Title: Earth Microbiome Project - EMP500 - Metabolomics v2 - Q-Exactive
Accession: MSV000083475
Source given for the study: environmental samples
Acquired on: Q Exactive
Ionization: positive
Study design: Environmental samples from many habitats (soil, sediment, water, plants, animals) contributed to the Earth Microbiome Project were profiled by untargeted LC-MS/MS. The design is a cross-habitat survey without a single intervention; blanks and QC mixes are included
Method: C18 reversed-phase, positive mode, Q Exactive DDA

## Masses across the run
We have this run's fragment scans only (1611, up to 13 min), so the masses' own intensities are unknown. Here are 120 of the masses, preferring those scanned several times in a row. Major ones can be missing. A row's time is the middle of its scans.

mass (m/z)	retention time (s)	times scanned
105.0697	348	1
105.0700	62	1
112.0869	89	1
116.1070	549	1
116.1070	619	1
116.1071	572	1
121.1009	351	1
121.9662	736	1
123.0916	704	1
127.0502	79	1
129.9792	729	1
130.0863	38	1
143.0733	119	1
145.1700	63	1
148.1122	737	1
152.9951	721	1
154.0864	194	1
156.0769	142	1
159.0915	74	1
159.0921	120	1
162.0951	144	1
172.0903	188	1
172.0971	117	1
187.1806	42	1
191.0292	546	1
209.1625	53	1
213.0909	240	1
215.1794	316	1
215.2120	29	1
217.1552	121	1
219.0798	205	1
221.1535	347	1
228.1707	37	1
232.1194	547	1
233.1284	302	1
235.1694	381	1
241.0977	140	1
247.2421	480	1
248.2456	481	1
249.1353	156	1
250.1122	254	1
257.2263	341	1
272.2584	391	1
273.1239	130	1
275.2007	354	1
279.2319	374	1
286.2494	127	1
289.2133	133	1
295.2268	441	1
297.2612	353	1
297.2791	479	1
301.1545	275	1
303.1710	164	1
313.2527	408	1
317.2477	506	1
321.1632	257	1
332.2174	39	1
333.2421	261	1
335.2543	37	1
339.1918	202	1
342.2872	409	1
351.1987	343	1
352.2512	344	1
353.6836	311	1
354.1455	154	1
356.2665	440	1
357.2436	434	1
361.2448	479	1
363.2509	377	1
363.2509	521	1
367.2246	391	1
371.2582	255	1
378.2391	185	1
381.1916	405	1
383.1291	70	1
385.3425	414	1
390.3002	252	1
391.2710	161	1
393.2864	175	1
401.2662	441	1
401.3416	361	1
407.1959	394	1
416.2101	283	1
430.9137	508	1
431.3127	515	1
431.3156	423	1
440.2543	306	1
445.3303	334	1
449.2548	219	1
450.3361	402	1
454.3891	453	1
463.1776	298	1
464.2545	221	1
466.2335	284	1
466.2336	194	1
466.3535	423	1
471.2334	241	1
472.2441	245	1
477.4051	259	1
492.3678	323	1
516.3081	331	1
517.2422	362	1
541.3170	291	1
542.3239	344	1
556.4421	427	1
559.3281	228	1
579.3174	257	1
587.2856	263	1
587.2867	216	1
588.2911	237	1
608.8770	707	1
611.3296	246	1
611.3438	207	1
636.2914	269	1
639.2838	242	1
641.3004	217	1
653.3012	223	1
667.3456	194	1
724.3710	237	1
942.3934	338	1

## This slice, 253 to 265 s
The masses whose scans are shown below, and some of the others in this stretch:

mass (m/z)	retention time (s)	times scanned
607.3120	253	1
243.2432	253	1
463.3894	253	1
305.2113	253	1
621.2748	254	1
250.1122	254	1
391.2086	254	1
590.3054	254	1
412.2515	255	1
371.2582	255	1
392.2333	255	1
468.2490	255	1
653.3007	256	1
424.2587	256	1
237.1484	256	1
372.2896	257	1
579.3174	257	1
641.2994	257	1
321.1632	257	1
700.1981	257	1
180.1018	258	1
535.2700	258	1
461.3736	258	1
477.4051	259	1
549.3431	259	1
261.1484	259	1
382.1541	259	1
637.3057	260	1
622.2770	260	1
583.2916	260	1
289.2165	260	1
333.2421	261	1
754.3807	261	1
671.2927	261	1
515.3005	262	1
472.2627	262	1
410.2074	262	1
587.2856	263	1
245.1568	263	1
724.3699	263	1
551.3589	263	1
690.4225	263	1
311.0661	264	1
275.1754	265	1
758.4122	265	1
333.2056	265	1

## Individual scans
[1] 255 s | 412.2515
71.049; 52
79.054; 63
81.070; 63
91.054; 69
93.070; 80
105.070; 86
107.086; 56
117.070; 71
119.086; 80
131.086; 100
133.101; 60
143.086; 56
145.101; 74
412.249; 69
Tentative composition C22H38NO4S+. (p = 0.70)

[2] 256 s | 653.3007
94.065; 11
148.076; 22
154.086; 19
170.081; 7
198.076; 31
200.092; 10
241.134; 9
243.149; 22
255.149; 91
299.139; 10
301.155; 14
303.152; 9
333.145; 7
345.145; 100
By mass alone: 170.081 C8H12NO3+, 154.086 C8H12NO2+, 94.065 C6H8N+.

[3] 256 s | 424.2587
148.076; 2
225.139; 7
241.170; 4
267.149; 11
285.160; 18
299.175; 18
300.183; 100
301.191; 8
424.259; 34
Ranked ion formulas (unconfirmed): C25H34N3O3+ 0.16.

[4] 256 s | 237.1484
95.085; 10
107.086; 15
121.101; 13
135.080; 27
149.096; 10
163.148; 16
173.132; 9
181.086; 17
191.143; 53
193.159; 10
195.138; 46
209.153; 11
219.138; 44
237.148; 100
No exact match. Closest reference: Terrecyclic Acid, C=C1C(=O)CC2C3CCC(C(=O)O)C12CC3(C)C ([M+H]+ 249.1485), shifted by -12.0000 (-C). Likely C14H20O3, observed as [M+H]+. Treat the relationship as a lead only.

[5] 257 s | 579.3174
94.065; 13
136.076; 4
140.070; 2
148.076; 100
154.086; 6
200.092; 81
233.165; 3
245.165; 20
Ranked ion formulas (unconfirmed): C32H43N4O6+ 0.20. By mass alone: 154.086 C8H12NO2+, 94.065 C6H8N+.

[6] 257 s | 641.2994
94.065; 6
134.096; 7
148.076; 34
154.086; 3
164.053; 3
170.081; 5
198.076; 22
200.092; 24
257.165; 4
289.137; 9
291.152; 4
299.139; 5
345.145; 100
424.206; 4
By mass alone: 134.096 C9H12N+, 94.065 C6H8N+.

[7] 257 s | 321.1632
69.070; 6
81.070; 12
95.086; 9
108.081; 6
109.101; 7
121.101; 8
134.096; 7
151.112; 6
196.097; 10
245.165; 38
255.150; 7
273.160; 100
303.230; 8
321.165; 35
Ranked ion formulas (unconfirmed): C17H25N2O2S+ 0.56. If right, neutral C17H24N2O2S, [M+H]+. Neutral losses: CH4S to 273.160. By mass alone: 134.096 C9H12N+, 121.101 C9H13+, 109.101 C8H13+, 95.086 C7H11+, 81.070 C6H9+.

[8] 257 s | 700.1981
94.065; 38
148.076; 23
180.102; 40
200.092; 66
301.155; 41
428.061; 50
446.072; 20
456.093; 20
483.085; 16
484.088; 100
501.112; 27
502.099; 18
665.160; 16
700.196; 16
Neutral losses: H2O + NH3 to 665.160. By mass alone: 94.065 C6H8N+.

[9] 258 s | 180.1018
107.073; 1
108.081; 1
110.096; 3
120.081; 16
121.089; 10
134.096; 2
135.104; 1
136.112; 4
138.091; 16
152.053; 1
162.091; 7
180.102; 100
Composition C10H14NO2+; not identified further. (p = 0.99)

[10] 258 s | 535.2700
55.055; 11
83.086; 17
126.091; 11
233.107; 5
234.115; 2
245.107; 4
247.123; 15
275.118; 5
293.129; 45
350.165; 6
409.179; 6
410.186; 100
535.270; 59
Tentative composition C33H35N4O3+. (p = 0.53)

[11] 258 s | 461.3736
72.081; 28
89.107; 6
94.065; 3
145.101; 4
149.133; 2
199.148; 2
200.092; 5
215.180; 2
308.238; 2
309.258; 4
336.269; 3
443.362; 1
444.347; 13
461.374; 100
Likely formula C28H48N2O3 ([M+H]+, ion C28H49N2O3+). (p = 0.94).
Structure candidates for C28H48N2O3 [M+H]+, most likely first: CC(CCC(=O)NCCCCN)C1CCC2C3CCC4CC(O)CCC4(C)C3CC(=O)C12C (in silico) (13%) | CC(=CCC(=O)NCCCCN)C1CCC2C3C(O)CC4CC(O)CCC4(C)C3CCC12C (in silico) (3%) | none of these (84%)

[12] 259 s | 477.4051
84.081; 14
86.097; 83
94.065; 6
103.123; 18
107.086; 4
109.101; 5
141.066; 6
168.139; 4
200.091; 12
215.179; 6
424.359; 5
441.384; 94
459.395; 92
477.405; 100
Likely formula C29H52N2O3 ([M+H]+, ion C29H53N2O3+). (p = 0.94).
Structure candidates for C29H52N2O3 [M+H]+, most likely first: CC(CCC(=O)NCCCCCN)C1CCC2C3CC(O)C4CC(O)CCC4(C)C3CCC12C (in silico) (19%) | none of these (81%)

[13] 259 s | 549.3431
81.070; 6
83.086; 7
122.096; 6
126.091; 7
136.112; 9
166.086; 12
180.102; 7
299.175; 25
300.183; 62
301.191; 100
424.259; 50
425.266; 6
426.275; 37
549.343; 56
Likely formula C32H44N4O4 ([M+H]+, ion C32H45N4O4+). (p = 0.73)

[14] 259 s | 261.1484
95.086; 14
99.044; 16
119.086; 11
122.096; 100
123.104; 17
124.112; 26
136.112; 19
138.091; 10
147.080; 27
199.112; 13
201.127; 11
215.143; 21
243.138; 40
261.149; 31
Composition C16H21O3+; not identified further. This scan alone may not settle the call.

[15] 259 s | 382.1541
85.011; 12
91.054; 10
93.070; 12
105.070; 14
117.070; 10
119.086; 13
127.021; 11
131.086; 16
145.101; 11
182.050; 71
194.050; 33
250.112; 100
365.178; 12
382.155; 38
Likely formula C16H23N5O4S ([M+H]+, ion C16H24N5O4S+). (p = 0.74).
Structure candidates for C16H23N5O4S [M+H]+, most likely first: CSc1nc(NCC=C(C)C)c2ncn(C3OC(CO)C(O)C3O)c2n1 (49%) | C=C(C)CCNc1nc(SC)nc2c1ncn2C1OC(CO)C(O)C1O (5%) | CSc1nc2c(NCC=C(C)C)ncnc2n1C1OC(CO)C(O)C1O (4%) | none of these (42%)

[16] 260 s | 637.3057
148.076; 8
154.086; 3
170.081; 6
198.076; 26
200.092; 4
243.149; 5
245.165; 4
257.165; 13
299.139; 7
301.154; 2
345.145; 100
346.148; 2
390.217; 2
Ranked ion formulas (unconfirmed): C34H45N4O6S+ 0.12; C28H46N4NaO11+ 0.11. By mass alone: 170.081 C8H12NO3+.

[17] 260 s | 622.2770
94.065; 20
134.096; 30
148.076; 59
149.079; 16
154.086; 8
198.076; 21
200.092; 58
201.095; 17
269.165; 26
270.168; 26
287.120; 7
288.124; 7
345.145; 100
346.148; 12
By mass alone: 154.086 C8H12NO2+, 134.096 C9H12N+, 94.065 C6H8N+.

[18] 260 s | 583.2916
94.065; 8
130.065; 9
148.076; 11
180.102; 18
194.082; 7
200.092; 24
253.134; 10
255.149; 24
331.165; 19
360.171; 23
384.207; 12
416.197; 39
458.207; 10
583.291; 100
Tentative composition C34H39N4O5+. (p = 0.64)

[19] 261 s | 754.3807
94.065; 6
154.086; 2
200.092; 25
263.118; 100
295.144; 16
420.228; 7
By mass alone: 94.065 C6H8N+.

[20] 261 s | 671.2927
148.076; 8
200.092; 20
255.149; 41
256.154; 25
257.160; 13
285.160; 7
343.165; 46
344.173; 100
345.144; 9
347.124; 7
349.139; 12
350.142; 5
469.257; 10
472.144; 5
Ranked ion formulas (unconfirmed): C33H43N4O11+ 0.08.

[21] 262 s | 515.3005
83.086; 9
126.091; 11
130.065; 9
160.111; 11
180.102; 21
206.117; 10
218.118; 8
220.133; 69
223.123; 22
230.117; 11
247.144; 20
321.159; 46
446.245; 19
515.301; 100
Composition C30H43O7+; not identified further. This scan alone may not settle the call. Much of the strong signal is not assigned to this ion.

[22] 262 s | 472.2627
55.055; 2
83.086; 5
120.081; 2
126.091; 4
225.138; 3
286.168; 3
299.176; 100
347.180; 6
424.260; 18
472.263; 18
Tentative composition C24H39O9+. What was isolated is the M+1 isotope of that ion.

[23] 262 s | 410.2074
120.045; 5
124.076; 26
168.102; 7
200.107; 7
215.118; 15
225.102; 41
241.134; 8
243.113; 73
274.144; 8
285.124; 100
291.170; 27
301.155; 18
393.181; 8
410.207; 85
Composition C23H28N3O4+; not identified further. (p = 0.99)

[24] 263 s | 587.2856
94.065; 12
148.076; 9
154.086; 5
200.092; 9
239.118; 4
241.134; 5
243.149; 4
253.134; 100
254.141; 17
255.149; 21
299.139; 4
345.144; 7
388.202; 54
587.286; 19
Likely formula C33H38N4O6 ([M+H]+, ion C33H39N4O6+). (p = 0.84)

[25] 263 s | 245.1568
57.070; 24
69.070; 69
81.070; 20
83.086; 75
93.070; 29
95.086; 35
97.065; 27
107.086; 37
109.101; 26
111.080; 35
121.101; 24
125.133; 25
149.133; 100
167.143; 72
Composition C13H25O2S+; not identified further. (p = 0.98)

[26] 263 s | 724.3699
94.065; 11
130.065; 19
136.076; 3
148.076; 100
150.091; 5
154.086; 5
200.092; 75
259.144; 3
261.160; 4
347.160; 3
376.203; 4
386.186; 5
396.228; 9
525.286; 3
Tentative composition C41H50N5O7+. (p = 0.69)

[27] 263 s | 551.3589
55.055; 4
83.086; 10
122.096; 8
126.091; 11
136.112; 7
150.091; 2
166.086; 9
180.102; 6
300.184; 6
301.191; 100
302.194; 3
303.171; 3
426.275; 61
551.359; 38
Tentative composition C32H47N4O4+. (p = 0.50)

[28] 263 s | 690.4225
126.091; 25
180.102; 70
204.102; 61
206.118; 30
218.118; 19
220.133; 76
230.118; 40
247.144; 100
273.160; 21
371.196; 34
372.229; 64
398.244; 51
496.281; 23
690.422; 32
By mass alone: 126.091 C7H12NO+.

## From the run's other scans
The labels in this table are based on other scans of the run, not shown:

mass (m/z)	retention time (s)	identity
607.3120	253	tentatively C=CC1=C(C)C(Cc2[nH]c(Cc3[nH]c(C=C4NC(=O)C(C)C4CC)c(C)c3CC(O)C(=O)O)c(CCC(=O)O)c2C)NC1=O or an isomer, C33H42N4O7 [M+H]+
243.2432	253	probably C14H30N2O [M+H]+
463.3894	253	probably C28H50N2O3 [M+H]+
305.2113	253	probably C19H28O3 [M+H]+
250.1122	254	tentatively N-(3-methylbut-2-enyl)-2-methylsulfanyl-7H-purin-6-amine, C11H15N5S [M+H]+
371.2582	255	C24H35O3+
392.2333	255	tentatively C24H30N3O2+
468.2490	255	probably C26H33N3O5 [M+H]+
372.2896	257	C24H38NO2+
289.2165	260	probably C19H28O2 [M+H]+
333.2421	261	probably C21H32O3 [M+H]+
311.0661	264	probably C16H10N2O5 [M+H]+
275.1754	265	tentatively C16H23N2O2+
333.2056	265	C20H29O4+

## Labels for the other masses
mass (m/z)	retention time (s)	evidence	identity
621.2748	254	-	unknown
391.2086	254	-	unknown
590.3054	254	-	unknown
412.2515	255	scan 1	tentatively C22H38NO4S+
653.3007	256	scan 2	unknown
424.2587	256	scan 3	unknown
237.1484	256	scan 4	probably C14H20O3 [M+H]+
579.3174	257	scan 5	unknown
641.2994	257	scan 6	unknown
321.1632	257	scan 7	unknown
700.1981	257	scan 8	unknown
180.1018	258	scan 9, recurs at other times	C10H14NO2+ (perhaps background, or a peak's tail)
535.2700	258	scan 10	tentatively C33H35N4O3+
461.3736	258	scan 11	probably C28H48N2O3 [M+H]+
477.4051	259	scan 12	probably C29H52N2O3 [M+H]+
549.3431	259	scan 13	probably C32H44N4O4 [M+H]+
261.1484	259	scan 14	probably C16H21O3+
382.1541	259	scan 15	probably C16H23N5O4S [M+H]+
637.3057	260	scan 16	unknown
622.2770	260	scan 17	unknown
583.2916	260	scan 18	tentatively C34H39N4O5+
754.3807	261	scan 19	unknown
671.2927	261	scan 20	unknown
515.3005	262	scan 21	probably C30H43O7+ (the spectrum may be mixed)
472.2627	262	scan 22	perhaps an isotope peak of C24H39O9+
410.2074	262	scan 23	C23H28N3O4+
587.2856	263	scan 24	probably C33H38N4O6 [M+H]+
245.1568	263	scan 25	C13H25O2S+
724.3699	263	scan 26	tentatively C41H50N5O7+
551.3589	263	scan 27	tentatively C32H47N4O4+
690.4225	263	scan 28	unknown
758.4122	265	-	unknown